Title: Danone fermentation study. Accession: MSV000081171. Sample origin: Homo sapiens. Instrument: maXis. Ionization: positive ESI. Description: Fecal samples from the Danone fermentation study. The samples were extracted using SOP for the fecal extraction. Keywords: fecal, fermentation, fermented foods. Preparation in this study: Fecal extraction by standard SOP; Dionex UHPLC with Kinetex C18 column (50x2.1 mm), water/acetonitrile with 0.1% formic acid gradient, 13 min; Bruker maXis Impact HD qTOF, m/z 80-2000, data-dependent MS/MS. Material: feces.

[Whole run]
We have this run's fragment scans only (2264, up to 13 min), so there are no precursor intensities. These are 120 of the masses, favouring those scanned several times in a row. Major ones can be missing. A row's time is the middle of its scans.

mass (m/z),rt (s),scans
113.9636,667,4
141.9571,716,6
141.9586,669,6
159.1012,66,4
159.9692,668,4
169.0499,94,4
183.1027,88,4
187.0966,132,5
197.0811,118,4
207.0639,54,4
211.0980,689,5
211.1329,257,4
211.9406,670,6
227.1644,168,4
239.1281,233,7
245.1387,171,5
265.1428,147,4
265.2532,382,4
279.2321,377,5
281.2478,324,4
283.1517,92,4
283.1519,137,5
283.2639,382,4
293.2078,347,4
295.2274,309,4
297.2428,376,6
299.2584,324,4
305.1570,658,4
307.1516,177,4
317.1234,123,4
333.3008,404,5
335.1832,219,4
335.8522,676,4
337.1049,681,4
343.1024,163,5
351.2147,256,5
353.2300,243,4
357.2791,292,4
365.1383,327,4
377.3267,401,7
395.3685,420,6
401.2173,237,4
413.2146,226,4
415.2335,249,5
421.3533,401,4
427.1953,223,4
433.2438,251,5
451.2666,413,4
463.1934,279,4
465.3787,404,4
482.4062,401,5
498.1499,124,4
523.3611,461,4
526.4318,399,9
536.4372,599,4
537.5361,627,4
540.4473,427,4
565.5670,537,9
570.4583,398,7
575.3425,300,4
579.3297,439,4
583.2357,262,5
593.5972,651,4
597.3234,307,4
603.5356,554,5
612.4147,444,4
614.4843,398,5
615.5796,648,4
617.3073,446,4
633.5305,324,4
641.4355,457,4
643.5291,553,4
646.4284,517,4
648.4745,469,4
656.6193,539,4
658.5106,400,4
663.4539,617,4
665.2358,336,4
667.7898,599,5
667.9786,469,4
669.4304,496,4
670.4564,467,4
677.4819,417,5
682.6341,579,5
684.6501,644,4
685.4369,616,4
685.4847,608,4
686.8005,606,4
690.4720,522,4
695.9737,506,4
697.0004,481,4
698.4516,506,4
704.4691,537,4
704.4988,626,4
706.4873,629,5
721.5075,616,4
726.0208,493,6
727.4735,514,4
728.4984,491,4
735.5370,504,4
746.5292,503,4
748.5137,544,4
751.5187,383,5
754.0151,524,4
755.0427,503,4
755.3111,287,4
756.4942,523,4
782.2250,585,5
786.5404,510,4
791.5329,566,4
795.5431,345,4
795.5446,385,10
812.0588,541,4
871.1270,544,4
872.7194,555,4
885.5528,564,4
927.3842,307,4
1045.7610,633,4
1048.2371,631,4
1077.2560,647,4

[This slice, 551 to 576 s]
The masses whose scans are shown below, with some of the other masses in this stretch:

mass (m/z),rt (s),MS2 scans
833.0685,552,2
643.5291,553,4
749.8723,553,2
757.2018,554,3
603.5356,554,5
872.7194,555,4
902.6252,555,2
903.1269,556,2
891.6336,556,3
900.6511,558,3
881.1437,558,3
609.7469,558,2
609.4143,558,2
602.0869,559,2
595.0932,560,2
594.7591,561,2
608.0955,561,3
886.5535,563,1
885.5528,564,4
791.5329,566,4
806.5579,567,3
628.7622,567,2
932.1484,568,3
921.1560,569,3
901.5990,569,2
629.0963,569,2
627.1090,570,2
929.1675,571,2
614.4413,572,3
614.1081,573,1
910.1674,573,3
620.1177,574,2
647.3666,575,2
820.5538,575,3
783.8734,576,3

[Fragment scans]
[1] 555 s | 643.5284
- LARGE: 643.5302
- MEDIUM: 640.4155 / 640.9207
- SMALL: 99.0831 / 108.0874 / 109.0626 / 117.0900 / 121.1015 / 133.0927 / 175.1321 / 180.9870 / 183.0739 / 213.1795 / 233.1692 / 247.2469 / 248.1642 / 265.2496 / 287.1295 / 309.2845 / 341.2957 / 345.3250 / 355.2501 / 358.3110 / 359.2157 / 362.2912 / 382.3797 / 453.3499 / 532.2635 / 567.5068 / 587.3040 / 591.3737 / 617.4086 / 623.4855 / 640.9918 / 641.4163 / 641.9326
Best ion formula, uncertain: C39H72NaO5+. Another ion of the same compound would help confirm this.

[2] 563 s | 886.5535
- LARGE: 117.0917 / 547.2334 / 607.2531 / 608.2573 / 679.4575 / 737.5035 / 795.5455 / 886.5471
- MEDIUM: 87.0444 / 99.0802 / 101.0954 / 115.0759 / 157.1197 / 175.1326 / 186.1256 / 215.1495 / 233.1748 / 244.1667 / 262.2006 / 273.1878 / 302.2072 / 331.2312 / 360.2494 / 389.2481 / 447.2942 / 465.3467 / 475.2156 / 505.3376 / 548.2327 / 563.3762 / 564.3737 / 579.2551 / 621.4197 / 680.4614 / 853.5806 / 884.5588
Best ion formula, uncertain: C55H73N4O6+. The selected precursor is its M+1 isotope peak. Estimated probability 0.62.

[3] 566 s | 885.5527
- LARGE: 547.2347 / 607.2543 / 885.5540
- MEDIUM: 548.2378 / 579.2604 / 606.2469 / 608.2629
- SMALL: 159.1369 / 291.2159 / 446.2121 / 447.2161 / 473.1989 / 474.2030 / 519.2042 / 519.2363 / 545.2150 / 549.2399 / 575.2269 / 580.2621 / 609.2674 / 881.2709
C55H73N4O6+; most likely C55H72N4O6 as [M+H]+. No structure assigned. Estimated probability 0.86.
Assigned peaks: m/z 885.5540 C55H73N4O6+ (precursor) | m/z 608.2629 C35H36N4O6+• | m/z 607.2543 C35H35N4O6+ | m/z 606.2469 C35H34N4O6+• | m/z 579.2604 C34H35N4O5+ | m/z 575.2269 C34H31N4O5+ | m/z 547.2347 C33H31N4O4+ | m/z 519.2042 C31H27N4O4+ | m/z 474.2030 C27H28N3O5+ | m/z 446.2121 C31H28NO2+ | m/z 291.2159 C15H31O5+

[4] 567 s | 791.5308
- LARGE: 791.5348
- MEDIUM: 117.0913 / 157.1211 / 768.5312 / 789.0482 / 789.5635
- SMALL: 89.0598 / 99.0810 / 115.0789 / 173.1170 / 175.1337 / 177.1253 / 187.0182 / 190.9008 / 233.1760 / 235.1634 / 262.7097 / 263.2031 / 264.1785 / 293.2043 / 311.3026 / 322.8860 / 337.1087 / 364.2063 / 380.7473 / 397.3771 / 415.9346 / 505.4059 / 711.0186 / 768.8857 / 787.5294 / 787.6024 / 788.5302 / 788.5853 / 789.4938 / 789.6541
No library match. No formula scored well. By mass alone: 117.0913 C6H13O2+, 99.0810 C6H11O+, 89.0598 C4H9O2+. Often a marker: 89.0598 (polyethylene glycol unit); isomers are possible.

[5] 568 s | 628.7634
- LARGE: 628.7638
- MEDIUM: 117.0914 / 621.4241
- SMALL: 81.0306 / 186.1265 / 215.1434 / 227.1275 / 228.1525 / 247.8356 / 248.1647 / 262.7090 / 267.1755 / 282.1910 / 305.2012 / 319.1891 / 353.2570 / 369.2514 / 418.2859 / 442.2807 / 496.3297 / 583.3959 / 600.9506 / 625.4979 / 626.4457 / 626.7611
Likely inorganic or metal-containing ion. A better scan would help confirm this. Estimated probability 0.72.

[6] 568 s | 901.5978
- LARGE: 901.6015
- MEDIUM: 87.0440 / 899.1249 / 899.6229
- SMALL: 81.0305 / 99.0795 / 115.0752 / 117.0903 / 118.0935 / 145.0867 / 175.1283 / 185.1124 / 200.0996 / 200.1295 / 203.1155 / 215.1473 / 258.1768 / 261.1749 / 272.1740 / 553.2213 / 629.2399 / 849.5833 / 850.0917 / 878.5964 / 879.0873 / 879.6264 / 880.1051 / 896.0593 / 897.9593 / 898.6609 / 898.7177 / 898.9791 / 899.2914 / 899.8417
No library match. No formula scored well. By mass alone: 145.0867 C7H13O3+, 87.0440 C4H7O2+.

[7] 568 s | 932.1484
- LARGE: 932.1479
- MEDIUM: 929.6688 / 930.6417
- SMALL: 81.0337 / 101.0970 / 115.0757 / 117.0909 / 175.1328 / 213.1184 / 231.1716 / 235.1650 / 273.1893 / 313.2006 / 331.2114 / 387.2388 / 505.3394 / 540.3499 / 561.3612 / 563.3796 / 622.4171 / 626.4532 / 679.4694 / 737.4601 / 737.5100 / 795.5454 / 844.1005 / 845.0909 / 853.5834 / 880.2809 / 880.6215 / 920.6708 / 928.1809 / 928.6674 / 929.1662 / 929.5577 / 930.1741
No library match. No formula scored well. By mass alone: 115.0757 C6H11O2+, 101.0970 C6H13O+, 81.0337 C5H5O+.

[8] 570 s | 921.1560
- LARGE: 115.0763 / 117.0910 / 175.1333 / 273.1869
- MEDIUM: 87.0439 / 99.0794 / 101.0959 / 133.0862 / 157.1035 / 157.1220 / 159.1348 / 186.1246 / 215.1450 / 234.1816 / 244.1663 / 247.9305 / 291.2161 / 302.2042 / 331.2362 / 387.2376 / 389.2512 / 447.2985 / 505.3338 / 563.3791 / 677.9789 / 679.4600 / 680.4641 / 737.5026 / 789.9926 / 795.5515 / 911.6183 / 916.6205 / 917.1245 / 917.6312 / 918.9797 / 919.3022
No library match. No formula scored well. By mass alone: 133.0862 C6H13O3+, 115.0763 C6H11O2+, 87.0439 C4H7O2+. Often a marker: 133.0862 (polyethylene glycol unit); isomers are possible.

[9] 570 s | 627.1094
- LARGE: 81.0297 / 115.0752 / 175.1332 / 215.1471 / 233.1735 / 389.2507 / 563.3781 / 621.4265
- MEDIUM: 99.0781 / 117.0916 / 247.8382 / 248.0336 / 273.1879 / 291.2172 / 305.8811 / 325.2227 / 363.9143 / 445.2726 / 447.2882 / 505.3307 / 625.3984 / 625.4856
Best ion formula, uncertain: C20H29N4O15P2+.

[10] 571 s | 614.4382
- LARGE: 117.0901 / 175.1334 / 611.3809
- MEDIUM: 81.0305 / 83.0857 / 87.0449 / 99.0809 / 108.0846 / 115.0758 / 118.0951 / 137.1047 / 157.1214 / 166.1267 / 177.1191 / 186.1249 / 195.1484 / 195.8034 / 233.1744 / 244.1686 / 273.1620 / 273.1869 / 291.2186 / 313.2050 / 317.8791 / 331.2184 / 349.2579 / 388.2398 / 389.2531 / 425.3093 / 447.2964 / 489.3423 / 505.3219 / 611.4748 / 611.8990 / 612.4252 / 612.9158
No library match. No formula scored well. By mass alone: 115.0758 C6H11O2+, 99.0809 C6H11O+, 87.0449 C4H7O2+, 83.0857 C6H11+.

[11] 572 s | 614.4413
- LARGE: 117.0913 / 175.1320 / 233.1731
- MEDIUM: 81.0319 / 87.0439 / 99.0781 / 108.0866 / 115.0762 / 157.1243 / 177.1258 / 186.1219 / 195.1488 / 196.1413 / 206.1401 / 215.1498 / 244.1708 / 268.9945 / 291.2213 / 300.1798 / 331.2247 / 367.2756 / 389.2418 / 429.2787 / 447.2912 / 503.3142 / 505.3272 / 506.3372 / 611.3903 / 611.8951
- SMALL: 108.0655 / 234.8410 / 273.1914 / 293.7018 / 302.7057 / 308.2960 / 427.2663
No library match. No formula scored well. By mass alone: 117.0913 C6H13O2+, 115.0762 C6H11O2+, 108.0655 C3H10NO3+, 87.0439 C4H7O2+.

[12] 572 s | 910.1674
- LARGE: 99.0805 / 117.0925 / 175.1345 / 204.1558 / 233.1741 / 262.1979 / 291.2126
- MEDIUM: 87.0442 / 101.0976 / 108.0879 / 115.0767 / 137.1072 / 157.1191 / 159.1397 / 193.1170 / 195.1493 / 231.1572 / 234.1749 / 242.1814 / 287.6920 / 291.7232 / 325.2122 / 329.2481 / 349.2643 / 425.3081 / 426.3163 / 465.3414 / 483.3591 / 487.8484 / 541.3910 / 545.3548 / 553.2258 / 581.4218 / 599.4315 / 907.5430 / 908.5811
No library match. No formula scored well. By mass alone: 137.1072 C8H13N2+, 87.0442 C4H7O2+.

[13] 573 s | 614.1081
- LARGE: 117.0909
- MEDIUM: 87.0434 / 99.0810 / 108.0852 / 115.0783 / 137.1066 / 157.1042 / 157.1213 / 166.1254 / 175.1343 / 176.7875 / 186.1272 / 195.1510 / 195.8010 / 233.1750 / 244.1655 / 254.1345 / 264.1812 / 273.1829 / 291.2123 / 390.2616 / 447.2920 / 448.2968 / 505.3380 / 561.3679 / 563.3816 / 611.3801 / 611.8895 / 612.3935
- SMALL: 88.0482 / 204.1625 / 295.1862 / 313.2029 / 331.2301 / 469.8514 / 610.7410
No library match. No formula scored well. By mass alone: 137.1066 C8H13N2+, 99.0810 C6H11O+, 87.0434 C4H7O2+.

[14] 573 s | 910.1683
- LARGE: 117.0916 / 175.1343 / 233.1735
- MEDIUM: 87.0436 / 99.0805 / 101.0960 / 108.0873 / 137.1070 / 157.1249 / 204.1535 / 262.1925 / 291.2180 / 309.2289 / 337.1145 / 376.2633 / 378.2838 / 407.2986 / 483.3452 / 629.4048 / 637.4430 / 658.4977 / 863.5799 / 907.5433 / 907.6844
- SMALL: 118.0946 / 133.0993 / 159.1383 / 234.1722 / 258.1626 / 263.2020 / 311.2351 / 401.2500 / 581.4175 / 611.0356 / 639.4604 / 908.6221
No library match. No formula scored well. By mass alone: 159.1383 C9H19O2+, 137.1070 C8H13N2+, 117.0916 C6H13O2+, 87.0436 C4H7O2+.

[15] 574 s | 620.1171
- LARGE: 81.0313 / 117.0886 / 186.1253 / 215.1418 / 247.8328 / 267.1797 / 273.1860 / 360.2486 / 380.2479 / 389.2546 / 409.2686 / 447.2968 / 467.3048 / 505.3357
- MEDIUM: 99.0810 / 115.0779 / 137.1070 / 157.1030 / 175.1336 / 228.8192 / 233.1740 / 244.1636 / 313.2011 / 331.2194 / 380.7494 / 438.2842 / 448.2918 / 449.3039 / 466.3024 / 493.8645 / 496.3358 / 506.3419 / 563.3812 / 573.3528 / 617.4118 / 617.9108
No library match. No formula scored well. By mass alone: 137.1070 C8H13N2+, 99.0810 C6H11O+.

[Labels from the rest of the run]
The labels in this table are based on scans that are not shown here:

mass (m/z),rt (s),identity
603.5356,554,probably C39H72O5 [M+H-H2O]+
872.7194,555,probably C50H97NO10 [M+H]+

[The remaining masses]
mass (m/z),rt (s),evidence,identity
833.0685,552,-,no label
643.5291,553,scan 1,tentatively C39H72NaO5+
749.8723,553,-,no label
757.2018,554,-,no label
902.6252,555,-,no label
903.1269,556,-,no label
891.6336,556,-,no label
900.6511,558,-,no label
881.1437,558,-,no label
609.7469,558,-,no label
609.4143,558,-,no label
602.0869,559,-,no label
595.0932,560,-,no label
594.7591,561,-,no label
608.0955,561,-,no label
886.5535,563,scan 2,perhaps an isotope peak of C55H73N4O6+
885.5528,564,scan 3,probably C55H72N4O6 [M+H]+
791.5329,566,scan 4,no label
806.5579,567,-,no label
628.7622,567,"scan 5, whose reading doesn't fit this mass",no label
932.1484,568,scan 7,no label
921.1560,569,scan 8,no label
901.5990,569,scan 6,no label
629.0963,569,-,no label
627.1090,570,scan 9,tentatively C20H29N4O15P2+
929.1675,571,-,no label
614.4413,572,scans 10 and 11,no label
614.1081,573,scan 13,no label
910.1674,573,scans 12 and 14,no label
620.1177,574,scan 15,no label
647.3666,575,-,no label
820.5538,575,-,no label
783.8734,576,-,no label